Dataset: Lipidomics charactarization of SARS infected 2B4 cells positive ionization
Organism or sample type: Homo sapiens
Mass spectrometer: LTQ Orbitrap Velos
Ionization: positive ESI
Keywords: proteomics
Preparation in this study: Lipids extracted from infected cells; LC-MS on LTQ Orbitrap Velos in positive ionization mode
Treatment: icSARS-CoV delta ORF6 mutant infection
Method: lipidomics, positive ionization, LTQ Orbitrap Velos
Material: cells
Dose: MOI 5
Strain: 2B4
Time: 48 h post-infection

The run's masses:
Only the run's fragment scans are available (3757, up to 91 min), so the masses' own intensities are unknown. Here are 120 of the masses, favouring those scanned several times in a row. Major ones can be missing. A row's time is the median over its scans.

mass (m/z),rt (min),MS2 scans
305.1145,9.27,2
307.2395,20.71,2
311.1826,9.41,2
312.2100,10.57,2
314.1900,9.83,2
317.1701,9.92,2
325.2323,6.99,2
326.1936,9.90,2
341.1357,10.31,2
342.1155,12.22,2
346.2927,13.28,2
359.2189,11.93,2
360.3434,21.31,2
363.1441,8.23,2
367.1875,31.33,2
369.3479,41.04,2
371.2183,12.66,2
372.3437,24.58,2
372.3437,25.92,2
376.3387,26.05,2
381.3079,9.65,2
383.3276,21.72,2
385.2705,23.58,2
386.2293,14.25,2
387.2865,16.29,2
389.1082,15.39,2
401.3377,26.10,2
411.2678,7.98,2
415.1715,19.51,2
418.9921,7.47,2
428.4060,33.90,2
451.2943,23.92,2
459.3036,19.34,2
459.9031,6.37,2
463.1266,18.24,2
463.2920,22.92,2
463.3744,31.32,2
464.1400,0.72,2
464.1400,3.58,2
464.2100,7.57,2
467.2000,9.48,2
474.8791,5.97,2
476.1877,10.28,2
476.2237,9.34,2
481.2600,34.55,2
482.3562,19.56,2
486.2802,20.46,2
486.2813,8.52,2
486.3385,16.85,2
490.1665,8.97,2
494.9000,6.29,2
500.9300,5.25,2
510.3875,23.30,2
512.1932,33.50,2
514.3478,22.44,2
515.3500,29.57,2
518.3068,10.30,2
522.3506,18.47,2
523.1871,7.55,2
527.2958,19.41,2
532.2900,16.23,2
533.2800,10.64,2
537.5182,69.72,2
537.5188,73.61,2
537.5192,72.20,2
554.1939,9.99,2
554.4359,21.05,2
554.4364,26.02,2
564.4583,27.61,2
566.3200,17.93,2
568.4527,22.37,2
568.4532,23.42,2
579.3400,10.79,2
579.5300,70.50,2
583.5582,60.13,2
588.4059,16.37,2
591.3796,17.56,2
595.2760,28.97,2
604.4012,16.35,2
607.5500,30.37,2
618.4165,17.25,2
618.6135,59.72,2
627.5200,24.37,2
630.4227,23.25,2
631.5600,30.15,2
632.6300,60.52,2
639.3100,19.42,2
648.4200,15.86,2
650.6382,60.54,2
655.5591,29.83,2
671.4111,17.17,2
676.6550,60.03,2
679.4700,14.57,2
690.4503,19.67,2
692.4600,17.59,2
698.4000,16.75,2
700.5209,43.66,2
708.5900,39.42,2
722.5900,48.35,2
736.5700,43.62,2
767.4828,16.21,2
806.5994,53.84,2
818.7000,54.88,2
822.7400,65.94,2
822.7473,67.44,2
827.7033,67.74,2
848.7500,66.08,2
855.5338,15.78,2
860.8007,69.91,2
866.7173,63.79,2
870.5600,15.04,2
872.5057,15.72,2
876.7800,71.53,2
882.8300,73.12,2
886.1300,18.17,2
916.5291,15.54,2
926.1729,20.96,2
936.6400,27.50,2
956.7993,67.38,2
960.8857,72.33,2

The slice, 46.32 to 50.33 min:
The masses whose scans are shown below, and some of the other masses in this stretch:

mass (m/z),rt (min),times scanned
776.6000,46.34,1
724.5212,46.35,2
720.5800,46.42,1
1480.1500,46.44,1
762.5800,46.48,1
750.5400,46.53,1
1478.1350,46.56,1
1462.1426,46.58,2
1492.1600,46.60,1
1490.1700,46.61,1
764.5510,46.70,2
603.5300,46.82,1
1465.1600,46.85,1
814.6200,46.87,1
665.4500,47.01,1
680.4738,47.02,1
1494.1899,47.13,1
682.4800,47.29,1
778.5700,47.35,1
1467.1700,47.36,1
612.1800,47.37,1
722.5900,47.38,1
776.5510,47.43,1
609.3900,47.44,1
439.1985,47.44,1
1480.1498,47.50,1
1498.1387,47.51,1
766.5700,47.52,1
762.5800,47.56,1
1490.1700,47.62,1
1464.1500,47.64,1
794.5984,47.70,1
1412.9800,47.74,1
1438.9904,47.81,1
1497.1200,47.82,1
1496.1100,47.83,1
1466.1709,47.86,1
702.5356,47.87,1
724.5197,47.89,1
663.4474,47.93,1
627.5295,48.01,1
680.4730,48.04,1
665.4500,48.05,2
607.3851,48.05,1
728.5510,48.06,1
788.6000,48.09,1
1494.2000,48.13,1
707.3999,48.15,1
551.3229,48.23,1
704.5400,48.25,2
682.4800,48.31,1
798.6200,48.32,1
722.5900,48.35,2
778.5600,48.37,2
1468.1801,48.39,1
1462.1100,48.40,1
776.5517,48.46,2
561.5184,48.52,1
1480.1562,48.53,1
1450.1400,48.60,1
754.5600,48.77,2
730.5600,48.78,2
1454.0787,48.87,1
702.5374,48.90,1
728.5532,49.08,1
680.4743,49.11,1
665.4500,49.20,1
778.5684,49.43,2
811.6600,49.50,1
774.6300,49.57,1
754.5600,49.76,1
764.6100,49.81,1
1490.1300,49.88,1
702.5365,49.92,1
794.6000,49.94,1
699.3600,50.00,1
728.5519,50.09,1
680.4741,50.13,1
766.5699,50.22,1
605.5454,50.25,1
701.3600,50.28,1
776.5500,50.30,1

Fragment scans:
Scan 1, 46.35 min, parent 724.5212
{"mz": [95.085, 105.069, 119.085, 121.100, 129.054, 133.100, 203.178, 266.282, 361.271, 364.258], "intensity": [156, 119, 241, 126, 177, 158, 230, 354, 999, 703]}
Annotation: Ion formula C41H75NO7P+; adduct and structure open. Estimated probability 1.00. Class: Glycerophospholipids.
Peak assignments:
364.258: C18H39NO4P+
361.271: C23H37O3+
266.282: C18H36N+
203.178: C15H23+
133.100: C10H13+
129.054: C6H9O3+
121.100: C9H13+
119.085: C9H11+
105.069: C8H9+
95.085: C7H11+

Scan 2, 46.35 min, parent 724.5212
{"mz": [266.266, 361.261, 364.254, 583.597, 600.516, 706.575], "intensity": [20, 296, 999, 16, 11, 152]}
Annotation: Best ion formula, uncertain: C41H75NO7P+.

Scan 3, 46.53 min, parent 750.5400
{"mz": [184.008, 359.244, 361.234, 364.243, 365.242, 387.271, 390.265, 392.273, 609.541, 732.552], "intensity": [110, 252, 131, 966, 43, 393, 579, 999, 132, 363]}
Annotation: Best ion formula, uncertain: C43H77NO7P+.

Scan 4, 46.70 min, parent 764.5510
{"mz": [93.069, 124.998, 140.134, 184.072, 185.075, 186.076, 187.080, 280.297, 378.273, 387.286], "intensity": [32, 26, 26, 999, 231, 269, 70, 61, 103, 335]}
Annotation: ether phosphatidylcholine; PC O-36:6; C44H78NO7P; [M+H]+.
Peak assignments:
387.286: C25H39O3+
378.273: C19H41NO4P+
280.297: C19H38N+
184.072: C5H15NO4P+

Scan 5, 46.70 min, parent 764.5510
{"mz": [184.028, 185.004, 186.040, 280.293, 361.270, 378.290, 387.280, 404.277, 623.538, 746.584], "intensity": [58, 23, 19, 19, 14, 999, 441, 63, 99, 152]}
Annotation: Best ion formula, uncertain: C44H79NO7P+.
Peak assignments:
623.538: C42H71O3+
404.277: C24H38NO4+

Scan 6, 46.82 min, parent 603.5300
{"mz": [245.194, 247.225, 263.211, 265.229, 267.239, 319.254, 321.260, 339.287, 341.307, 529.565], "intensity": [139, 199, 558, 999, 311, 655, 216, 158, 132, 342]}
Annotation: Best ion formula, uncertain: C39H71O4+.

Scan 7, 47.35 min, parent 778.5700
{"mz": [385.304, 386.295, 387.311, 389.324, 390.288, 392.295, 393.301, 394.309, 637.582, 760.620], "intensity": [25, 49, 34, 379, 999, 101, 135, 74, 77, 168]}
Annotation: Best ion formula, uncertain: C45H81NO7P+. Estimated probability 0.88. Class: Glycerophospholipids. A better scan would help confirm this.
Peak assignments:
394.309: C27H40NO+
393.301: C27H39NO+•

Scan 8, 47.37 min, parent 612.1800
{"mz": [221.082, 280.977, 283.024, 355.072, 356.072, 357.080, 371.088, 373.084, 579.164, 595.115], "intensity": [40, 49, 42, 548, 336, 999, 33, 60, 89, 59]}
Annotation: Reads as siloxane background ion. A better scan would help confirm this. Estimated probability 0.93.

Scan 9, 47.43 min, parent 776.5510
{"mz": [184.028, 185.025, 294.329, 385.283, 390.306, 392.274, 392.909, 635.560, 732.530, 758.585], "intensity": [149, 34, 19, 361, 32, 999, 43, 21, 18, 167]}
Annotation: Best ion formula, uncertain: C45H79NO7P+.

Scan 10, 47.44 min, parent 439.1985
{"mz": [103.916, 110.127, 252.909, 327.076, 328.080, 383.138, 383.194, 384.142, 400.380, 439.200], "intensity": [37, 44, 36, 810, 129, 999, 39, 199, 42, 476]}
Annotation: Ion C26H32O4P+, likely [M+H]+ of C26H31O4P; structure open. Estimated probability 0.78.
Peak assignments:
439.200: precursor
383.138: C22H24O4P+ (C4H8 lost)
327.076: C18H16O4P+

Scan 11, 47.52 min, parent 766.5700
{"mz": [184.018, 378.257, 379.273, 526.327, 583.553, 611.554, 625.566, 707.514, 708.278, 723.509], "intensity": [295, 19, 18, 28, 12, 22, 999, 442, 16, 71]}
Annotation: Best ion formula, uncertain: C44H81NO7P+. A better scan would help confirm this. Estimated probability 0.76.

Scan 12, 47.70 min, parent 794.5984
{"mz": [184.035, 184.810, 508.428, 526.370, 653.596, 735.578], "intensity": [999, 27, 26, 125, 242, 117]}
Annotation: Best ion formula, uncertain: C46H85NO7P+. Estimated probability 0.81. Class: Glycerophospholipids.
Peak assignments:
653.596: C41H82O3P+
184.035: C4H11NO5P+

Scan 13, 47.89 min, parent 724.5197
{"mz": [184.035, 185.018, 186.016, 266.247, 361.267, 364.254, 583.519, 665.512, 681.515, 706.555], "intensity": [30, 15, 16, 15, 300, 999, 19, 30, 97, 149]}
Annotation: Likely the lipid PE O-34:2 (C39H76NO7P, [M+Na]+). Another ion of the same compound would help confirm this. Estimated probability 0.81.
Peak assignments:
681.515: C38H75NaO6P+ (HNCO lost)
361.267: C21H38NaO3+

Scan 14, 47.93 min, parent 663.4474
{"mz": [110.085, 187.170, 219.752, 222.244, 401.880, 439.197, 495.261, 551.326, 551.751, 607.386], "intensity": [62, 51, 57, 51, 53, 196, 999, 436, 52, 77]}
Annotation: Ranked ion formulas (unconfirmed): C42H64O4P+ 0.31. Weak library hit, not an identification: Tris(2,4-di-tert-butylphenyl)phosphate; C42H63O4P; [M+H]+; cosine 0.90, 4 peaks.

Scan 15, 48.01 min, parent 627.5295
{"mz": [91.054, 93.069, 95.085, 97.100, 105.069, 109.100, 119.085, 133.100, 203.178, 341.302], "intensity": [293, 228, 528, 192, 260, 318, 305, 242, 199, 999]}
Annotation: Ion C41H71O4+, likely [M+H-H2O]+ of C41H72O5; structure open. Estimated probability 0.95. Class: Glycerolipids.
Peak assignments:
341.302: C21H41O3+
203.178: C15H23+
133.100: C10H13+
119.085: C9H11+
109.100: C8H13+
105.069: C8H9+
97.100: C7H13+
95.085: C7H11+
93.069: C7H9+
91.054: C7H7+

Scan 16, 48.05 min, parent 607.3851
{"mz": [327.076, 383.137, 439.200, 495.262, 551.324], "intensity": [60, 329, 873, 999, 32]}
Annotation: Ion C38H56O4P+, likely [M+H]+ of C38H55O4P; structure open. Estimated probability 0.87. Class: Organic phosphoric acids and derivatives.
Peak assignments:
495.262: C30H40O4P+
439.200: C26H32O4P+
383.137: C22H24O4P+
327.076: C18H16O4P+
Candidates for C38H55O4P [M+H]+, with the chance of each:
CC(C)(C)c1ccc(OP(=O)(Oc2ccc(C(C)(C)C)cc2C(C)(C)C)Oc2ccc(C(C)(C)C)cc2C(C)(C)C)cc1 (in silico): 16%
(2-tert-butylphenyl) bis(2,4-ditert-butylphenyl) phosphate, CC(C)(C)c1ccc(OP(=O)(Oc2ccccc2C(C)(C)C)Oc2ccc(C(C)(C)C)cc2C(C)(C)C)c(C(C)(C)C)c1: 4%
other: 80%

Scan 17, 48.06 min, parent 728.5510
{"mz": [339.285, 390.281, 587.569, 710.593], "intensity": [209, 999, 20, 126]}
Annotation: Ion formula C41H79NO7P+; adduct and structure open.

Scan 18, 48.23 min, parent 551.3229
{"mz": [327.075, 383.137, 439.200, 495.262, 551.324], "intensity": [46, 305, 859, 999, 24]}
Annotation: [M+H]+ of C34H47O4P; a weak lead is bis(2,4-ditert-butylphenyl) phenyl phosphate, CC(C)(C)c1ccc(OP(=O)(Oc2ccccc2)Oc2ccc(C(C)(C)C)cc2C(C)(C)C)c(C(C)(C)C)c1 or something close to it. Estimated probability 0.52. Class: Organic phosphoric acids and derivatives.
Peak assignments:
551.324: precursor
495.262: C30H40O4P+ (C4H8 lost)
439.200: C26H32O4P+
383.137: C22H24O4P+
327.075: C18H16O4P+
Candidates for C34H47O4P [M+H]+, with the chance of each:
bis(2,4-ditert-butylphenyl) phenyl phosphate, CC(C)(C)c1ccc(OP(=O)(Oc2ccccc2)Oc2ccc(C(C)(C)C)cc2C(C)(C)C)c(C(C)(C)C)c1: 34%
other: 66%

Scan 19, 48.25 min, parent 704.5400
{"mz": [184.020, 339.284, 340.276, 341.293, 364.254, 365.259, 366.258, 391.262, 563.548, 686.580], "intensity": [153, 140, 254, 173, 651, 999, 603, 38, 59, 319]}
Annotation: Best ion formula, uncertain: C42H74NO7+. A better scan would help confirm this.

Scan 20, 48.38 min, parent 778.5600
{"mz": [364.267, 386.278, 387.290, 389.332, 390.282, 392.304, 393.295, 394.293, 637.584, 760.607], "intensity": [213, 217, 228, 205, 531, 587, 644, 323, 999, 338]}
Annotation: Best ion formula, uncertain: C45H79NO7P+. What was isolated is the M+2 isotope of that ion. Estimated probability 0.50.

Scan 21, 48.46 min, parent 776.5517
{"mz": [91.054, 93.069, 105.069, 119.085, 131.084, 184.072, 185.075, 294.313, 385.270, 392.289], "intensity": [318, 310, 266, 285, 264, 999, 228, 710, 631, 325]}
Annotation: Ion formula C45H79NO7P+; adduct and structure open. Estimated probability 1.00. Class: Glycerophospholipids.
Peak assignments:
392.289: C20H43NO4P+
385.270: C25H37O3+
294.313: C20H40N+
184.072: C5H15NO4P+
131.084: C10H11+
119.085: C9H11+
105.069: C8H9+
93.069: C7H9+
91.054: C7H7+

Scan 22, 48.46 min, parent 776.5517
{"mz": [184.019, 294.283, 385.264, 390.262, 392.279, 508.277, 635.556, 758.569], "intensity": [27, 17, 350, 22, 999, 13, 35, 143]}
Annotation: Best ion formula, uncertain: C45H79NO7P+. A better scan would help confirm this.

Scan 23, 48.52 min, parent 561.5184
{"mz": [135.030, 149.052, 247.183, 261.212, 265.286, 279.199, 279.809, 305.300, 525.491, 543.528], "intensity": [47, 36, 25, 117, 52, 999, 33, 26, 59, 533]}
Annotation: Best ion formula, uncertain: C37H69O3+. A better scan would help confirm this. Some main peaks are unassigned, so the spectrum may be mixed.

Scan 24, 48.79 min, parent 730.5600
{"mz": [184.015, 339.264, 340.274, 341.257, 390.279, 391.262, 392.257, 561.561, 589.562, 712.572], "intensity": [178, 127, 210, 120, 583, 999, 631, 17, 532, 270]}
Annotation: Ranked ion formulas (unconfirmed): C41H82NO5P2+ 0.15. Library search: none.

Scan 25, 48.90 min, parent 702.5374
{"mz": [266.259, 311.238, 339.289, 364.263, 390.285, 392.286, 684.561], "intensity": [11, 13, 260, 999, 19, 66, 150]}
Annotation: Best ion formula, uncertain: C39H77NO7P+. A better scan would help confirm this.

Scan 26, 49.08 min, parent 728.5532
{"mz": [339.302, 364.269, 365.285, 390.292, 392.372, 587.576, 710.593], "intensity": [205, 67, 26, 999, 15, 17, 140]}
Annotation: Best ion formula, uncertain: C41H79NO7P+. A better scan would help confirm this.

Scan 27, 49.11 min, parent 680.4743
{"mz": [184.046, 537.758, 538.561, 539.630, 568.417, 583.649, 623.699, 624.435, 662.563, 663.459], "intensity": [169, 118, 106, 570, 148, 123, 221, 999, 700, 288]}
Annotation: Best ion formula, uncertain: C42H67NO4P+. Another ion of the same compound would help confirm this. Some main peaks are unassigned, so the spectrum may be mixed.

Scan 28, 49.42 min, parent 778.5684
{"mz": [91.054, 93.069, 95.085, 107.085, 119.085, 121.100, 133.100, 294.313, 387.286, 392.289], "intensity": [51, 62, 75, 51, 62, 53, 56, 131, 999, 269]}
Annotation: Ion formula C45H81NO7P+; adduct and structure open. Estimated probability 1.00. Class: Glycerophospholipids.
Peak assignments:
392.289: C20H43NO4P+
387.286: C25H39O3+
294.313: C20H40N+
133.100: C10H13+
121.100: C9H13+
119.085: C9H11+
107.085: C8H11+
95.085: C7H11+
93.069: C7H9+
91.054: C7H7+

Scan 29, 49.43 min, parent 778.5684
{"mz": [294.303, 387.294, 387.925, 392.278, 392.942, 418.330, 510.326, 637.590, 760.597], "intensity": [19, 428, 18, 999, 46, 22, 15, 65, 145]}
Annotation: Best ion formula, uncertain: C45H81NO7P+. Estimated probability 0.70.
Peak assignments:
392.278: C23H38NO4+

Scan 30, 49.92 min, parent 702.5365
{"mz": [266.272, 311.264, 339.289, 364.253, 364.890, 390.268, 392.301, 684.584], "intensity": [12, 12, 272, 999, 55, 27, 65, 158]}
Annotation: Ion formula C39H77NO7P+; adduct and structure open.

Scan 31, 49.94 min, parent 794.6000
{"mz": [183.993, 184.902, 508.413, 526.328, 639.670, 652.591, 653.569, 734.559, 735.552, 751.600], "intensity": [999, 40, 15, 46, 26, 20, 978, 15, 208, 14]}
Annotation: Best ion formula, uncertain: C46H85NO7P+. Estimated probability 0.79. Class: Glycerophospholipids. A better scan would help confirm this.
Peak assignments:
735.552: C43H78NO6P+•

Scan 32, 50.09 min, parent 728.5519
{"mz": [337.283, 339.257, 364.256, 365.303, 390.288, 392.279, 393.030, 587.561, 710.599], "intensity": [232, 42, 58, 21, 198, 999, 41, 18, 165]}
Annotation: Best ion formula, uncertain: C41H79NO7P+.

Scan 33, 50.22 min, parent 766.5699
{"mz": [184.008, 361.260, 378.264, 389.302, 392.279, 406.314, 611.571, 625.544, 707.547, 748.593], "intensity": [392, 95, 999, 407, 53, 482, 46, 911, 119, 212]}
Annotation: Best ion formula, uncertain: C44H81NO7P+. Estimated probability 0.66. Class: Glycerophospholipids.
Peak assignments:
611.571: C42H75O2+
389.302: C25H41O3+

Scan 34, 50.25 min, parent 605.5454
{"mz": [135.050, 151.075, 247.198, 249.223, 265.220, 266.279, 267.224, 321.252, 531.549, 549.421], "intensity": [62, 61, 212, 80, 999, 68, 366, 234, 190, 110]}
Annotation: Best ion formula, uncertain: C39H73O4+. A better scan would help confirm this.

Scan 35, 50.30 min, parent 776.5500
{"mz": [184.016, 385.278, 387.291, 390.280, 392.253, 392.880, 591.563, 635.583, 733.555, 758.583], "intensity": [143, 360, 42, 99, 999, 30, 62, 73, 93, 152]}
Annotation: Ion C45H79NO7P+, likely [M+H]+ of C45H78NO7P; structure open. Estimated probability 0.73. Class: Glycerophospholipids. A better scan would help confirm this.

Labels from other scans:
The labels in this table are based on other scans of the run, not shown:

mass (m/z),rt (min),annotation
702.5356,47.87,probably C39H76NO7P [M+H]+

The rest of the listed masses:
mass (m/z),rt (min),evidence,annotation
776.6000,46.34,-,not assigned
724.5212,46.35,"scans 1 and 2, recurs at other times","C41H75NO7P+ (perhaps background, or a peak's tail)"
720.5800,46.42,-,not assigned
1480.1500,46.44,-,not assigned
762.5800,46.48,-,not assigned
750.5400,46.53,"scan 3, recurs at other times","tentatively C43H77NO7P+ (perhaps background, or a peak's tail)"
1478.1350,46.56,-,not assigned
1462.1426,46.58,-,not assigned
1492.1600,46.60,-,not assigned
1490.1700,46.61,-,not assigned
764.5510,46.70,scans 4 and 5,"PC O-36:6, C44H78NO7P [M+H]+"
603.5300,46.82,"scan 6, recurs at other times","tentatively C39H71O4+ (perhaps background, or a peak's tail)"
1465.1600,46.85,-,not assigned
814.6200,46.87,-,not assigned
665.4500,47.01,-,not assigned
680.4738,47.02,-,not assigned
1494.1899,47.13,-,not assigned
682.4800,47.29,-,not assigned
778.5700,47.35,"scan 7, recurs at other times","tentatively C45H81NO7P+ (perhaps background, or a peak's tail)"
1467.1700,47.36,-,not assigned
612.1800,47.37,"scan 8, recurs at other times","probably a siloxane background ion (perhaps background, or a peak's tail)"
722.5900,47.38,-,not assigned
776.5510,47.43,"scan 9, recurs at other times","tentatively C45H79NO7P+ (perhaps background, or a peak's tail)"
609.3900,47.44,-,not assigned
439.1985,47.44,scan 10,probably C26H31O4P [M+H]+
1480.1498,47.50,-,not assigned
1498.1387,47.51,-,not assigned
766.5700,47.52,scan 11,tentatively C44H81NO7P+
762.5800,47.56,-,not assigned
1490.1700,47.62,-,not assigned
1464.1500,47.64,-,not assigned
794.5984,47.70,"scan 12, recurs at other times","tentatively C46H85NO7P+ (perhaps background, or a peak's tail)"
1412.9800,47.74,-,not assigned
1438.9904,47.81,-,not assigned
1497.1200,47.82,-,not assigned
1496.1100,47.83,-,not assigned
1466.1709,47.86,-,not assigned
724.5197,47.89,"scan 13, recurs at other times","likely PE O-34:2, C39H76NO7P [M+Na]+ (perhaps background, or a peak's tail)"
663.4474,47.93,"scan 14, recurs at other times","not assigned (perhaps background, or a peak's tail)"
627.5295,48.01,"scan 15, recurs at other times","probably C41H72O5 [M+H-H2O]+ (perhaps background, or a peak's tail)"
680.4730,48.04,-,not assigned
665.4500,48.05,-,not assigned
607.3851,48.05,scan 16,probably C38H55O4P [M+H]+
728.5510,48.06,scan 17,probably C41H79NO7P+
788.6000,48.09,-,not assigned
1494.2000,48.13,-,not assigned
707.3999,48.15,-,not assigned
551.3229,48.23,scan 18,"tentatively bis(2,4-ditert-butylphenyl) phenyl phosphate or an isomer, C34H47O4P [M+H]+, usually a lab contaminant"
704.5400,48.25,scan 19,tentatively C42H74NO7+
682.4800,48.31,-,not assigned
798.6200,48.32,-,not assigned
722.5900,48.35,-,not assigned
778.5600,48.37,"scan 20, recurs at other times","perhaps an isotope peak of C45H79NO7P+ (perhaps background, or a peak's tail)"
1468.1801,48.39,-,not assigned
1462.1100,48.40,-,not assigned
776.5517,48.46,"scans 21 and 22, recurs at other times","C45H79NO7P+ (perhaps background, or a peak's tail)"
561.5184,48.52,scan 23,tentatively C37H69O3+ (the spectrum may be mixed)
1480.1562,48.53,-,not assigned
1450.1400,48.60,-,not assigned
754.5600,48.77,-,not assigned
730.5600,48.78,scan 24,not assigned
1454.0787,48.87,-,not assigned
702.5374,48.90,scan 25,tentatively C39H77NO7P+
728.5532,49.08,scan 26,tentatively C41H79NO7P+
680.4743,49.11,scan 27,tentatively C42H67NO4P+ (the spectrum may be mixed)
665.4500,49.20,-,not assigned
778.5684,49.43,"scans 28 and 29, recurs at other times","C45H81NO7P+ (perhaps background, or a peak's tail)"
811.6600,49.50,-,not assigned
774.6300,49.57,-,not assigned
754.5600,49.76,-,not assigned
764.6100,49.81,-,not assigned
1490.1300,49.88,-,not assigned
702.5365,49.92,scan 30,probably C39H77NO7P+
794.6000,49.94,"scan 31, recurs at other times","tentatively C46H85NO7P+ (perhaps background, or a peak's tail)"
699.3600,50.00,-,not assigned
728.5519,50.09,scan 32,tentatively C41H79NO7P+
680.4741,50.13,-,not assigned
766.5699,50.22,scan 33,tentatively C44H81NO7P+
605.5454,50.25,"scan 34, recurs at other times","tentatively C39H73O4+ (perhaps background, or a peak's tail)"
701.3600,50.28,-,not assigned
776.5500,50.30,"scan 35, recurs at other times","probably C45H78NO7P [M+H]+ (perhaps background, or a peak's tail)"